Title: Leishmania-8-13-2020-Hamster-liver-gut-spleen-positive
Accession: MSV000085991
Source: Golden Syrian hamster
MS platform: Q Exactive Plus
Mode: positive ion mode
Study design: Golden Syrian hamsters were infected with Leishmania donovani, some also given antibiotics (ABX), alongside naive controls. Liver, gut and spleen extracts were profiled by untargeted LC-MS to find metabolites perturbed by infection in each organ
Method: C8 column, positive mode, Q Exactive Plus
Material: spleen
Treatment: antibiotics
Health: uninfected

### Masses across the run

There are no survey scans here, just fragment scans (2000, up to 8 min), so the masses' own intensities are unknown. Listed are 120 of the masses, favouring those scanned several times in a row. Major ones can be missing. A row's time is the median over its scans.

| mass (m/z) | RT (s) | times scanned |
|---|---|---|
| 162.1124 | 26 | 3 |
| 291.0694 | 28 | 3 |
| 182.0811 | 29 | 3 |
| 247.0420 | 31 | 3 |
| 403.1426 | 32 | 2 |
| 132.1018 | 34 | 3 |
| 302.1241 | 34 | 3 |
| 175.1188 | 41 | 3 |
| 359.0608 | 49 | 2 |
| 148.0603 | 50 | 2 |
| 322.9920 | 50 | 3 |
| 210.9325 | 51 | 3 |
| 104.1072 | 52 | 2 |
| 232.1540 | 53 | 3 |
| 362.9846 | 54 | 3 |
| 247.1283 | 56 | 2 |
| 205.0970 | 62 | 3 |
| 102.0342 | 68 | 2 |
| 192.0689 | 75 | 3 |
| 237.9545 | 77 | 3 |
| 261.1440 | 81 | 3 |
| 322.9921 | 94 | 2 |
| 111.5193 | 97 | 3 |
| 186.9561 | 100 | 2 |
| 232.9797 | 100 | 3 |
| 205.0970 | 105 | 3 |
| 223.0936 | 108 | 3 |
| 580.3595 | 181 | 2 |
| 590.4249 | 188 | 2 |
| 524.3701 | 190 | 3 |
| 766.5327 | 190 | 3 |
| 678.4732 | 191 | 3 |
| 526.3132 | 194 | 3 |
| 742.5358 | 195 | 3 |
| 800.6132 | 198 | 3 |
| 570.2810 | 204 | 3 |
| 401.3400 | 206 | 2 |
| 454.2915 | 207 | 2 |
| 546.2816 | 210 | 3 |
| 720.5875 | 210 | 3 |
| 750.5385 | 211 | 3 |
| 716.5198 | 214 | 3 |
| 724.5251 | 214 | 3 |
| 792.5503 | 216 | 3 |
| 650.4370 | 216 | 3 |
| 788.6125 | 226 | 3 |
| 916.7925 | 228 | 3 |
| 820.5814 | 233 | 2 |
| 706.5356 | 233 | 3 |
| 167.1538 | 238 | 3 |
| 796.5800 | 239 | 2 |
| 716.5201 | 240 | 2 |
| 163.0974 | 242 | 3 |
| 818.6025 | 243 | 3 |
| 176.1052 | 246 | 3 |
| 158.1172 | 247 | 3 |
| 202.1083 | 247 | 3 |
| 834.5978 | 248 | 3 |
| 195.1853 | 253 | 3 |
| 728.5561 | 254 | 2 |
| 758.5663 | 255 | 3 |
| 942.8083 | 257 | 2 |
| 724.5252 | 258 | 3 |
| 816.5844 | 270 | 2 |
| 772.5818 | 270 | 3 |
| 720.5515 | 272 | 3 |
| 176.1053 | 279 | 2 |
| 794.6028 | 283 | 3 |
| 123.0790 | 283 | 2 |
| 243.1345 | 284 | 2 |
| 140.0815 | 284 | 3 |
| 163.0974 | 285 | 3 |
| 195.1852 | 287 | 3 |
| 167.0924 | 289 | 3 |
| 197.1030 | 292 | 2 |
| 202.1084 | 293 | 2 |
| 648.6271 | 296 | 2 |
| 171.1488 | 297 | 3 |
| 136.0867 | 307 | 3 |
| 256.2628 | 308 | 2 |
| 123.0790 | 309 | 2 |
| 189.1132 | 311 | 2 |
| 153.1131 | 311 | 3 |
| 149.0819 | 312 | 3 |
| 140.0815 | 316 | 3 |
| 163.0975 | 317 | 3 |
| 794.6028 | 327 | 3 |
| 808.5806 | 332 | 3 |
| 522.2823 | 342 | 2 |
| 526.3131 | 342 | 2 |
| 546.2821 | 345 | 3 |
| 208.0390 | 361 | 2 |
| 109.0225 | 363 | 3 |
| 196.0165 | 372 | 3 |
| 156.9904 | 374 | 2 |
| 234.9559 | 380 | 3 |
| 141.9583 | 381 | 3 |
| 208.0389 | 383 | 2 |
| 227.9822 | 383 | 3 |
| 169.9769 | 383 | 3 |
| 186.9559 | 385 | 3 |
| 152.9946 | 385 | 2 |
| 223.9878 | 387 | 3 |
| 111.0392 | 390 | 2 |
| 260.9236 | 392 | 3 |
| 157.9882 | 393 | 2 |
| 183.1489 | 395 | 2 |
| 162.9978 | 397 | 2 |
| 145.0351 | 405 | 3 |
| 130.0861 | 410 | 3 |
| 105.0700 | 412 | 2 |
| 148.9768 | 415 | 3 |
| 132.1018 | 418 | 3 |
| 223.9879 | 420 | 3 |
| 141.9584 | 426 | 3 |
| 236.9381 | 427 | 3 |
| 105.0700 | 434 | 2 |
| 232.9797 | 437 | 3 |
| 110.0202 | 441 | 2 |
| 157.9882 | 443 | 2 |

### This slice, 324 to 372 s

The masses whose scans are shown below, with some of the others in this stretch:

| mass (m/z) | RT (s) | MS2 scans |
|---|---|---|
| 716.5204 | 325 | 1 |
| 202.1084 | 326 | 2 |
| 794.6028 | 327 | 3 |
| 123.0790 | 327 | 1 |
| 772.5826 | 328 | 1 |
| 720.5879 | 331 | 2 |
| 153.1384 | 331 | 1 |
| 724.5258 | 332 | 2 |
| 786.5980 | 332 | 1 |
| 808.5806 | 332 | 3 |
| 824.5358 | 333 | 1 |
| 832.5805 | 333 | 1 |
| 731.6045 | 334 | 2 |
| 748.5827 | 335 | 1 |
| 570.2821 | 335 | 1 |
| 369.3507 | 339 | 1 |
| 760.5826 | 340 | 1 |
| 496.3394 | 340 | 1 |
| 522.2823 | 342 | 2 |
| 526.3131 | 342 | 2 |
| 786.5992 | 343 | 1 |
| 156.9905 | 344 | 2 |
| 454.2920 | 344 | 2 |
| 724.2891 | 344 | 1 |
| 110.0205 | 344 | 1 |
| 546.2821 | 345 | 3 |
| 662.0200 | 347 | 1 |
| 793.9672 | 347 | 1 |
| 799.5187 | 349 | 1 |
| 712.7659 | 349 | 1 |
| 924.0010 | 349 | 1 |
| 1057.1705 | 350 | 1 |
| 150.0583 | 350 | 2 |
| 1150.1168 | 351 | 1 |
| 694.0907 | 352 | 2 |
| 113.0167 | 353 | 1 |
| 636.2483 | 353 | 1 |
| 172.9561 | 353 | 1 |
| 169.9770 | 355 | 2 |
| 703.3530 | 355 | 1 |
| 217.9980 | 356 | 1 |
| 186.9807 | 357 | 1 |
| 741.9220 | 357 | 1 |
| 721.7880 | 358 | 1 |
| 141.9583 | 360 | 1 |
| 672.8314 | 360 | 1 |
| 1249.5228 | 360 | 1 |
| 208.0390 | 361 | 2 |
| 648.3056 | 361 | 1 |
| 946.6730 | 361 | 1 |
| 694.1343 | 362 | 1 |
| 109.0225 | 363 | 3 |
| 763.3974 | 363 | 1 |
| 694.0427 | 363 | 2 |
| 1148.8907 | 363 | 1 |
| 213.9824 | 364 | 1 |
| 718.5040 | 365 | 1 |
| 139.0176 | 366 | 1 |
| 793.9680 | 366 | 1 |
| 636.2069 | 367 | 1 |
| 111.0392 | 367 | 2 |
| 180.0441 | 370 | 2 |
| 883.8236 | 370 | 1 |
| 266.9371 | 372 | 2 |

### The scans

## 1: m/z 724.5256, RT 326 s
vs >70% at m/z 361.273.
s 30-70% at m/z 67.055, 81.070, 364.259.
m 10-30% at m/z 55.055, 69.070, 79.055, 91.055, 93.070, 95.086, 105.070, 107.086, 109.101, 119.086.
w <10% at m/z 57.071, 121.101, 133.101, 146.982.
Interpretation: Ion formula C41H75NO7P+; adduct and structure open.
Peak formulas, by exact mass:
  55.055 C4H7+
  57.071 C4H9+
  67.055 C5H7+
  69.070 C5H9+
  79.055 C6H7+
  81.070 C6H9+
  91.055 C7H7+
  93.070 C7H9+
  95.086 C7H11+
  105.070 C8H9+
  107.086 C8H11+
  109.101 C8H13+
  119.086 C9H11+
  121.101 C9H13+
  133.101 C10H13+
  361.273 C23H37O3+

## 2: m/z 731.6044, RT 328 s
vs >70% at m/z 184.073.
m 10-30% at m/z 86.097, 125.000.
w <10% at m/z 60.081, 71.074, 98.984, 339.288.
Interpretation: [M+H]+ of SM 36:1;O2, C41H83N2O6P (rule-based lipid annotation). Only the total of carbons and double bonds is known.
Peak formulas, by exact mass:
  60.081 C3H10N+
  86.097 C5H12N+
  125.000 C2H6O4P+
  184.073 C5H15NO4P+

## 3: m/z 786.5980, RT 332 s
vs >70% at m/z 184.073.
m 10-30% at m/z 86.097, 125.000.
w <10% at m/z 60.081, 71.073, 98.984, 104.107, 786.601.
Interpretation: Fragments are those of a phosphatidylcholine. Mass fits PC 36:2, C44H84NO8P, as [M+H]+. Sum composition; the individual chains are not resolved.
Peak formulas, by exact mass:
  60.081 C3H10N+
  86.097 C5H12N+
  125.000 C2H6O4P+
  184.073 C5H15NO4P+
  786.601 C44H85NO8P+ (precursor)

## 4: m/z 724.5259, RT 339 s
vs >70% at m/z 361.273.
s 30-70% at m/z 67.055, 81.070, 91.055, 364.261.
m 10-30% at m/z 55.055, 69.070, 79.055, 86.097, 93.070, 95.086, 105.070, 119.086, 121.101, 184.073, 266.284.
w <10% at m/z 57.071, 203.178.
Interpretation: Ion formula C41H75NO7P+; adduct and structure open. Class: Glycerophospholipids.
Peak formulas, by exact mass:
  55.055 C4H7+
  57.071 C4H9+
  67.055 C5H7+
  69.070 C5H9+
  79.055 C6H7+
  81.070 C6H9+
  86.097 C5H12N+
  91.055 C7H7+
  93.070 C7H9+
  95.086 C7H11+
  105.070 C8H9+
  119.086 C9H11+
  121.101 C9H13+
  184.073 C5H15NO4P+
  266.284 C18H36N+
  361.273 C23H37O3+
  364.261 C18H39NO4P+

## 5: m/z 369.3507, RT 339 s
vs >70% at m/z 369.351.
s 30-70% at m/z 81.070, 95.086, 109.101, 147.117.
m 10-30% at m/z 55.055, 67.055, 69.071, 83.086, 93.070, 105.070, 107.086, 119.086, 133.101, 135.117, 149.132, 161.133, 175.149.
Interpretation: Level 4: C27H45+.
Peak formulas, by exact mass:
  55.055 C4H7+
  67.055 C5H7+
  69.071 C5H9+
  81.070 C6H9+
  83.086 C6H11+
  93.070 C7H9+
  95.086 C7H11+
  105.070 C8H9+
  107.086 C8H11+
  109.101 C8H13+
  119.086 C9H11+
  133.101 C10H13+
  135.117 C10H15+
  147.117 C11H15+
  149.132 C11H17+
  161.133 C12H17+
  175.149 C13H19+ (loss of C14H26)
  369.351 C27H45+ (precursor)

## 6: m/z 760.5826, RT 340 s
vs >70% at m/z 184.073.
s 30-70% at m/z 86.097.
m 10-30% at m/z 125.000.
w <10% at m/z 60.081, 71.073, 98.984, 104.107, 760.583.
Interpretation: Fragments are those of a phosphatidylcholine. Mass fits PC 34:1, C42H82NO8P, as [M+H]+. Sum composition; the individual chains are not resolved.
Peak formulas, by exact mass:
  60.081 C3H10N+
  86.097 C5H12N+
  125.000 C2H6O4P+
  184.073 C5H15NO4P+
  760.583 C42H83NO8P+ (precursor)

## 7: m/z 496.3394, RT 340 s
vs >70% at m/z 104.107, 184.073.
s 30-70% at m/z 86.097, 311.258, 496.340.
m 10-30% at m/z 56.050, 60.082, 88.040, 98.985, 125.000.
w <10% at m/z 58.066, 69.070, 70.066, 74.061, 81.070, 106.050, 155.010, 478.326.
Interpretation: Level 3: LPC 16:0 | C24H50NO7P | [M+H]+. The spectrum gives chain length, not branching or attachment site.
Peak formulas, by exact mass:
  56.050 C3H6N+
  58.066 C3H8N+
  60.082 C3H10N+
  69.070 C5H9+
  70.066 C4H8N+
  74.061 C3H8NO+
  81.070 C6H9+
  86.097 C5H12N+
  88.040 C3H6NO2+
  98.985 H4O4P+
  104.107 C5H14NO+
  106.050 C3H8NO3+
  125.000 C2H6O4P+
  155.010 C3H8O5P+
  184.073 C5H15NO4P+
  311.258 C19H35O3+
  496.340 C24H51NO7P+ (precursor)

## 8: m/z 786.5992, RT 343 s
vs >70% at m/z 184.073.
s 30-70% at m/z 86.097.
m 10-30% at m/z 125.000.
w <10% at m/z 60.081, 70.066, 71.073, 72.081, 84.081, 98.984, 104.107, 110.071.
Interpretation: Level 3: PC 36:2 | C44H84NO8P | [M+H]+.
Peak formulas, by exact mass:
  60.081 C3H10N+
  70.066 C4H8N+
  84.081 C5H10N+
  86.097 C5H12N+
  125.000 C2H6O4P+
  184.073 C5H15NO4P+

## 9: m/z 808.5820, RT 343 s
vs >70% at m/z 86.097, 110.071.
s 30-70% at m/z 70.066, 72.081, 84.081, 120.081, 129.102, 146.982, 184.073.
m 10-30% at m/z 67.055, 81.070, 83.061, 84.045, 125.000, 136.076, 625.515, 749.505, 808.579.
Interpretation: [M+Na]+ of PC 36:2, C44H84NO8P. Another ion of the same compound would help confirm this.
Peak formulas, by exact mass:
  67.055 C5H7+
  70.066 C4H8N+
  72.081 C4H10N+
  81.070 C6H9+
  84.045 C4H6NO+
  84.081 C5H10N+
  86.097 C5H12N+
  120.081 C8H10N+
  136.076 C8H10NO+
  146.982 C2H5NaO4P+
  808.579 C44H84NNaO8P+ (precursor)

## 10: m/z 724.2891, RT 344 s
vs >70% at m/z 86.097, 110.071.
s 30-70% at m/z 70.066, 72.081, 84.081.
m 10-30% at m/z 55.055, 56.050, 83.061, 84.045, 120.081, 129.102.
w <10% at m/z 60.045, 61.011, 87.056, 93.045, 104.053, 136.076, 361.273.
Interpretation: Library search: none. No formula scored well. Small ions: 120.081 C8H10N+, 110.071 C5H8N3+, 93.045 C5H5N2+, 87.056 C3H7N2O+, 86.097 C5H12N+, 84.081 C5H10N+, 84.045 C4H6NO+, 83.061 C4H7N2+, 72.081 C4H10N+, 70.066 C4H8N+, 60.045 C2H6NO+, 56.050 C3H6N+, 55.055 C4H7+. Possible markers: 120.081 (phenylalanine immonium), 110.071 (histidine immonium), 86.097 (leucine or isoleucine immonium).

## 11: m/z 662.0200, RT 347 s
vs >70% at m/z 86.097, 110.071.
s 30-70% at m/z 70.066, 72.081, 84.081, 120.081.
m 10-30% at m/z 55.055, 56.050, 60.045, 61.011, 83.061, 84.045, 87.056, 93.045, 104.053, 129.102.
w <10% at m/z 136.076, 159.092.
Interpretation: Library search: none. No formula scored well. Small ions: 159.092 C10H11N2+, 120.081 C8H10N+, 110.071 C5H8N3+, 93.045 C5H5N2+, 87.056 C3H7N2O+, 86.097 C5H12N+, 84.081 C5H10N+, 84.045 C4H6NO+, 83.061 C4H7N2+, 72.081 C4H10N+, 70.066 C4H8N+, 60.045 C2H6NO+, 56.050 C3H6N+, 55.055 C4H7+. Possible markers: 120.081 (phenylalanine immonium), 110.071 (histidine immonium), 86.097 (leucine or isoleucine immonium).

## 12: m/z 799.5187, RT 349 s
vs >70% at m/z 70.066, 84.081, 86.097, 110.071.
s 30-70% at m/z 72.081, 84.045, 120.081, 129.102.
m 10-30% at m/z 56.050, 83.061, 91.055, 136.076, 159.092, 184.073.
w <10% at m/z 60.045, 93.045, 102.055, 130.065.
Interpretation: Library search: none. No formula scored well. Small ions: 159.092 C10H11N2+, 130.065 C9H8N+, 120.081 C8H10N+, 110.071 C5H8N3+, 102.055 C4H8NO2+, 93.045 C5H5N2+, 91.055 C7H7+, 86.097 C5H12N+, 84.081 C5H10N+, 84.045 C4H6NO+, 83.061 C4H7N2+, 72.081 C4H10N+, 70.066 C4H8N+, 60.045 C2H6NO+, 56.050 C3H6N+. Possible markers: 120.081 (phenylalanine immonium), 110.071 (histidine immonium), 84.081 (lysine or pipecolate immonium).

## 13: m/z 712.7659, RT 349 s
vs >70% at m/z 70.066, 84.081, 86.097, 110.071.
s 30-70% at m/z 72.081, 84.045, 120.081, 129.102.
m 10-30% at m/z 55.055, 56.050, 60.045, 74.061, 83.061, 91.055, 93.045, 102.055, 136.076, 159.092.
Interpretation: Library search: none. Candidate ion formulas, none certain: C50H98N+ 0.65. If C50H98N+: fragments: 91.055 C7H7+, 55.055 C4H7+.

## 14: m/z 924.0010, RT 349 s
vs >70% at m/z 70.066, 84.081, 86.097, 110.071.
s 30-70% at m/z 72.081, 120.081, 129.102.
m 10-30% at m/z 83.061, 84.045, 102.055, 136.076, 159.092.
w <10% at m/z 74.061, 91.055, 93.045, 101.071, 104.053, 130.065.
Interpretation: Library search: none. No formula scored well. Small ions: 159.092 C10H11N2+, 130.065 C9H8N+, 120.081 C8H10N+, 110.071 C5H8N3+, 102.055 C4H8NO2+, 101.071 C4H9N2O+, 93.045 C5H5N2+, 91.055 C7H7+, 86.097 C5H12N+, 84.081 C5H10N+, 84.045 C4H6NO+, 83.061 C4H7N2+, 74.061 C3H8NO+, 72.081 C4H10N+, 70.066 C4H8N+. Possible markers: 120.081 (phenylalanine immonium), 110.071 (histidine immonium), 84.081 (lysine or pipecolate immonium).

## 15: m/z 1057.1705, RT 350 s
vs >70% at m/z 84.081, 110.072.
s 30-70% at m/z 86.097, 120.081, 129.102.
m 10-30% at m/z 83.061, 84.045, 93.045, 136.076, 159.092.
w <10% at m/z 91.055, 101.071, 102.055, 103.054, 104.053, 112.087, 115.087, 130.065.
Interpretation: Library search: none. No formula scored well. Small ions: 159.092 C10H11N2+, 130.065 C9H8N+, 120.081 C8H10N+, 115.087 C5H11N2O+, 112.087 C5H10N3+, 110.072 C5H8N3+, 103.054 C8H7+, 102.055 C4H8NO2+, 101.071 C4H9N2O+, 93.045 C5H5N2+, 91.055 C7H7+, 86.097 C5H12N+, 84.081 C5H10N+, 84.045 C4H6NO+, 83.061 C4H7N2+. Possible markers: 120.081 (phenylalanine immonium), 110.072 (histidine immonium), 84.081 (lysine or pipecolate immonium).

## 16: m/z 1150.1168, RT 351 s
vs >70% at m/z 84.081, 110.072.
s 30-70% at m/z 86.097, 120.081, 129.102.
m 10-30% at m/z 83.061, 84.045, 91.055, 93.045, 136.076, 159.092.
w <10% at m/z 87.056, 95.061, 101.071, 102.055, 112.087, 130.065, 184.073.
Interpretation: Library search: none. No formula scored well. Small ions: 159.092 C10H11N2+, 130.065 C9H8N+, 120.081 C8H10N+, 112.087 C5H10N3+, 110.072 C5H8N3+, 102.055 C4H8NO2+, 101.071 C4H9N2O+, 95.061 C5H7N2+, 93.045 C5H5N2+, 91.055 C7H7+, 87.056 C3H7N2O+, 86.097 C5H12N+, 84.081 C5H10N+, 84.045 C4H6NO+, 83.061 C4H7N2+. Possible markers: 120.081 (phenylalanine immonium), 110.072 (histidine immonium), 84.081 (lysine or pipecolate immonium).

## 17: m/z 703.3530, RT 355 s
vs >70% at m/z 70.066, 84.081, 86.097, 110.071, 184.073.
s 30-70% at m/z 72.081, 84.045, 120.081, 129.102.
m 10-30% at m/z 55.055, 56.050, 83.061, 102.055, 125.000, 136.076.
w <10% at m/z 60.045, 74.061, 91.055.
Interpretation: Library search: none. No formula scored well. Small ions: 120.081 C8H10N+, 110.071 C5H8N3+, 102.055 C4H8NO2+, 91.055 C7H7+, 86.097 C5H12N+, 84.081 C5H10N+, 84.045 C4H6NO+, 83.061 C4H7N2+, 74.061 C3H8NO+, 72.081 C4H10N+, 70.066 C4H8N+, 60.045 C2H6NO+, 56.050 C3H6N+, 55.055 C4H7+. Possible markers: 120.081 (phenylalanine immonium), 110.071 (histidine immonium), 84.081 (lysine or pipecolate immonium).

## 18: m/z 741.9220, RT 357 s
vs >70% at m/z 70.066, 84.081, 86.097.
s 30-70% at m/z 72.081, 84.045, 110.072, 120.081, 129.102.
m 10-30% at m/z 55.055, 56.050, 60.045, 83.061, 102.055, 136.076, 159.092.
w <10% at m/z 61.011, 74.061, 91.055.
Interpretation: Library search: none. No formula scored well. Small ions: 159.092 C10H11N2+, 120.081 C8H10N+, 110.072 C5H8N3+, 102.055 C4H8NO2+, 91.055 C7H7+, 86.097 C5H12N+, 84.081 C5H10N+, 84.045 C4H6NO+, 83.061 C4H7N2+, 74.061 C3H8NO+, 72.081 C4H10N+, 70.066 C4H8N+, 60.045 C2H6NO+, 56.050 C3H6N+, 55.055 C4H7+. Possible markers: 120.081 (phenylalanine immonium), 110.072 (histidine immonium), 86.097 (leucine or isoleucine immonium).

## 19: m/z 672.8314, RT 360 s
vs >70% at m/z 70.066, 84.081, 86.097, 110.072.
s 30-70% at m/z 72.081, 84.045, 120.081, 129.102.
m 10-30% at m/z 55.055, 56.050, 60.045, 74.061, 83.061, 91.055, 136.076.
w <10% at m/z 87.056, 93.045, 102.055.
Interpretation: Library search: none. No formula scored well. Small ions: 120.081 C8H10N+, 110.072 C5H8N3+, 102.055 C4H8NO2+, 93.045 C5H5N2+, 91.055 C7H7+, 87.056 C3H7N2O+, 86.097 C5H12N+, 84.081 C5H10N+, 84.045 C4H6NO+, 83.061 C4H7N2+, 74.061 C3H8NO+, 72.081 C4H10N+, 70.066 C4H8N+, 60.045 C2H6NO+, 56.050 C3H6N+, 55.055 C4H7+. Possible markers: 120.081 (phenylalanine immonium), 110.072 (histidine immonium), 86.097 (leucine or isoleucine immonium).

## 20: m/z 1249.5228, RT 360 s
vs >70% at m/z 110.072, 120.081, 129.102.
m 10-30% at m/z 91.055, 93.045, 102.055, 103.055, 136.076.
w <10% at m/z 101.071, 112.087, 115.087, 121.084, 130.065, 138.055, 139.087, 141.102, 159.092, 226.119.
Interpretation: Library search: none. No formula scored well. Small ions: 159.092 C10H11N2+, 130.065 C9H8N+, 120.081 C8H10N+, 115.087 C5H11N2O+, 112.087 C5H10N3+, 110.072 C5H8N3+, 103.055 C8H7+, 102.055 C4H8NO2+, 101.071 C4H9N2O+, 93.045 C5H5N2+, 91.055 C7H7+. Possible markers: 120.081 (phenylalanine immonium), 110.072 (histidine immonium), 91.055 (benzyl or tropylium).

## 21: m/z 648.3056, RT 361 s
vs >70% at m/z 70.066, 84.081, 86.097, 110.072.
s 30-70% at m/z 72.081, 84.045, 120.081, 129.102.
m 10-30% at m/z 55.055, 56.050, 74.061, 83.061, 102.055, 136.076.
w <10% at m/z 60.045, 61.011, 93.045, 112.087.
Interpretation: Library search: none. No formula scored well. Small ions: 120.081 C8H10N+, 112.087 C5H10N3+, 110.072 C5H8N3+, 102.055 C4H8NO2+, 93.045 C5H5N2+, 86.097 C5H12N+, 84.081 C5H10N+, 84.045 C4H6NO+, 83.061 C4H7N2+, 74.061 C3H8NO+, 72.081 C4H10N+, 70.066 C4H8N+, 60.045 C2H6NO+, 56.050 C3H6N+, 55.055 C4H7+. Possible markers: 120.081 (phenylalanine immonium), 110.072 (histidine immonium), 86.097 (leucine or isoleucine immonium).

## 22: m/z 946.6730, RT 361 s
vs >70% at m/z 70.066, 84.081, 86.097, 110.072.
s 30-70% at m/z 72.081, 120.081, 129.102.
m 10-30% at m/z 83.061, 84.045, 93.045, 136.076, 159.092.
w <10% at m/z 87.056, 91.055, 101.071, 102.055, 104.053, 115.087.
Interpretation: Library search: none. No formula scored well. Small ions: 159.092 C10H11N2+, 120.081 C8H10N+, 115.087 C5H11N2O+, 110.072 C5H8N3+, 102.055 C4H8NO2+, 101.071 C4H9N2O+, 93.045 C5H5N2+, 91.055 C7H7+, 87.056 C3H7N2O+, 86.097 C5H12N+, 84.081 C5H10N+, 84.045 C4H6NO+, 83.061 C4H7N2+, 72.081 C4H10N+, 70.066 C4H8N+. Possible markers: 120.081 (phenylalanine immonium), 110.072 (histidine immonium), 86.097 (leucine or isoleucine immonium).

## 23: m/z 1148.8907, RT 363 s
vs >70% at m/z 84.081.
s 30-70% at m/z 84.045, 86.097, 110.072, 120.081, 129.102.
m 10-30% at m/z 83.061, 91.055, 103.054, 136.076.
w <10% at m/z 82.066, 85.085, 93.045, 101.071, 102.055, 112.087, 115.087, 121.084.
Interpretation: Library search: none. No formula scored well. Small ions: 120.081 C8H10N+, 115.087 C5H11N2O+, 110.072 C5H8N3+, 103.054 C8H7+, 102.055 C4H8NO2+, 101.071 C4H9N2O+, 93.045 C5H5N2+, 91.055 C7H7+, 86.097 C5H12N+, 84.081 C5H10N+, 84.045 C4H6NO+, 83.061 C4H7N2+. Possible markers: 120.081 (phenylalanine immonium), 110.072 (histidine immonium), 86.097 (leucine or isoleucine immonium).

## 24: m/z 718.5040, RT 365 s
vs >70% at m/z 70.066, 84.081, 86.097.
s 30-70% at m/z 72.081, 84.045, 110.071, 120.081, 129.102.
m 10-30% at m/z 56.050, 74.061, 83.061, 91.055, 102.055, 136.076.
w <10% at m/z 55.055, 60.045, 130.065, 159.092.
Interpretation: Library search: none. No formula scored well. Small ions: 159.092 C10H11N2+, 130.065 C9H8N+, 120.081 C8H10N+, 110.071 C5H8N3+, 102.055 C4H8NO2+, 91.055 C7H7+, 86.097 C5H12N+, 84.081 C5H10N+, 84.045 C4H6NO+, 83.061 C4H7N2+, 74.061 C3H8NO+, 72.081 C4H10N+, 70.066 C4H8N+, 60.045 C2H6NO+, 56.050 C3H6N+, 55.055 C4H7+. Possible markers: 120.081 (phenylalanine immonium), 110.071 (histidine immonium), 86.097 (leucine or isoleucine immonium).

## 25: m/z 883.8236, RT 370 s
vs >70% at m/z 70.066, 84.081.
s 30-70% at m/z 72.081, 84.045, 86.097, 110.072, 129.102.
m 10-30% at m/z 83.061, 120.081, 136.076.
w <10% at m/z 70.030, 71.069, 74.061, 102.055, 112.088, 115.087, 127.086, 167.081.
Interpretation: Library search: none. No formula scored well. Small ions: 120.081 C8H10N+, 115.087 C5H11N2O+, 110.072 C5H8N3+, 102.055 C4H8NO2+, 86.097 C5H12N+, 84.081 C5H10N+, 84.045 C4H6NO+, 83.061 C4H7N2+, 74.061 C3H8NO+, 72.081 C4H10N+, 70.066 C4H8N+. Possible markers: 120.081 (phenylalanine immonium), 110.072 (histidine immonium), 86.097 (leucine or isoleucine immonium).

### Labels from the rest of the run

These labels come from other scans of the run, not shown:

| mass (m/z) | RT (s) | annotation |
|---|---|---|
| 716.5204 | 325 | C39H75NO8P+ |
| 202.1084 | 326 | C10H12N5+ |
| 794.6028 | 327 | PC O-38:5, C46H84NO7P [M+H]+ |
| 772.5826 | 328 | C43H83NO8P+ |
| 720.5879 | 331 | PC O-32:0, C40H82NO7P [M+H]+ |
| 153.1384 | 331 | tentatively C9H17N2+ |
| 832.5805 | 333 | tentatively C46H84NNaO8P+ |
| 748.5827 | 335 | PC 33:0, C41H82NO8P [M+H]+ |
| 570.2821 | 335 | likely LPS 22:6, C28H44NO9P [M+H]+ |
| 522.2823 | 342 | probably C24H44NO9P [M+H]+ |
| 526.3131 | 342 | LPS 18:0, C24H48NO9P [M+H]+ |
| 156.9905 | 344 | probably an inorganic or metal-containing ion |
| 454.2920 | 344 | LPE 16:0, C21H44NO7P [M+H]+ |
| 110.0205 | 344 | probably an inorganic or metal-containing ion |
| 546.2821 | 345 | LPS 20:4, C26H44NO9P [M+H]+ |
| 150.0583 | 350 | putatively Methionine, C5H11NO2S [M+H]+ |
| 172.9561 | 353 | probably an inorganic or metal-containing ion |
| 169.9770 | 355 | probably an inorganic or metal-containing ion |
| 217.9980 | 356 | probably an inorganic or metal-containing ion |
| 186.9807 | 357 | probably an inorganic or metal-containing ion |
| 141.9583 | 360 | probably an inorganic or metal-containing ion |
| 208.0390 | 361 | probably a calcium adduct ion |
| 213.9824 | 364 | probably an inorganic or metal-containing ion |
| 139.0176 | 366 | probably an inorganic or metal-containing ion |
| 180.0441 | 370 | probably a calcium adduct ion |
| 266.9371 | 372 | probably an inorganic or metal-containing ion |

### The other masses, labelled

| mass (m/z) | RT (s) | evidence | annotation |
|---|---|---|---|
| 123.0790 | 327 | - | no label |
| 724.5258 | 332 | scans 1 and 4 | C41H75NO7P+ |
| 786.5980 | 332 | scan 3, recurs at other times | PC 36:2, C44H84NO8P [M+H]+ (perhaps background, or a peak's tail) |
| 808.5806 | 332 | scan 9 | likely PC 36:2, C44H84NO8P [M+Na]+ |
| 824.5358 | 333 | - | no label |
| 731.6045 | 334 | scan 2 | SM 36:1;O2, C41H83N2O6P [M+H]+ |
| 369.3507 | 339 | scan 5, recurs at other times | C27H45+ (perhaps background, or a peak's tail) |
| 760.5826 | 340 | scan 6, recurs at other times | PC 34:1, C42H82NO8P [M+H]+ (perhaps background, or a peak's tail) |
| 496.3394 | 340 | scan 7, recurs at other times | LPC 16:0, C24H50NO7P [M+H]+ (perhaps background, or a peak's tail) |
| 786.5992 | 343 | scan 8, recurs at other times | PC 36:2, C44H84NO8P [M+H]+ (perhaps background, or a peak's tail) |
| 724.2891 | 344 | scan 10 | no label |
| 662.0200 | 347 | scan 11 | no label |
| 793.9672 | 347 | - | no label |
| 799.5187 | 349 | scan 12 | no label |
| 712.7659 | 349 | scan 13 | no label |
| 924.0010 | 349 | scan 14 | no label |
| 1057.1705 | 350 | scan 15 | no label |
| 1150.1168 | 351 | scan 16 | no label |
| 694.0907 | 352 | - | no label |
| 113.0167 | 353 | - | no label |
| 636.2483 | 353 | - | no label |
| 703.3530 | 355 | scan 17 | no label |
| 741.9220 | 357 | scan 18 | no label |
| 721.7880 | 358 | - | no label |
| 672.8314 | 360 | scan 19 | no label |
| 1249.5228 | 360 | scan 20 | no label |
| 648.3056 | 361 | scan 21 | no label |
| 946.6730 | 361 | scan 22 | no label |
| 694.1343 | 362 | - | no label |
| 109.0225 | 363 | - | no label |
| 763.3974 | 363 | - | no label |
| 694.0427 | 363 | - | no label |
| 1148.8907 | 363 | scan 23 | no label |
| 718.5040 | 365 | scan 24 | no label |
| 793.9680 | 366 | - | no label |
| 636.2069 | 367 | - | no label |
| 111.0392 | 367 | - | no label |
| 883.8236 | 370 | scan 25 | no label |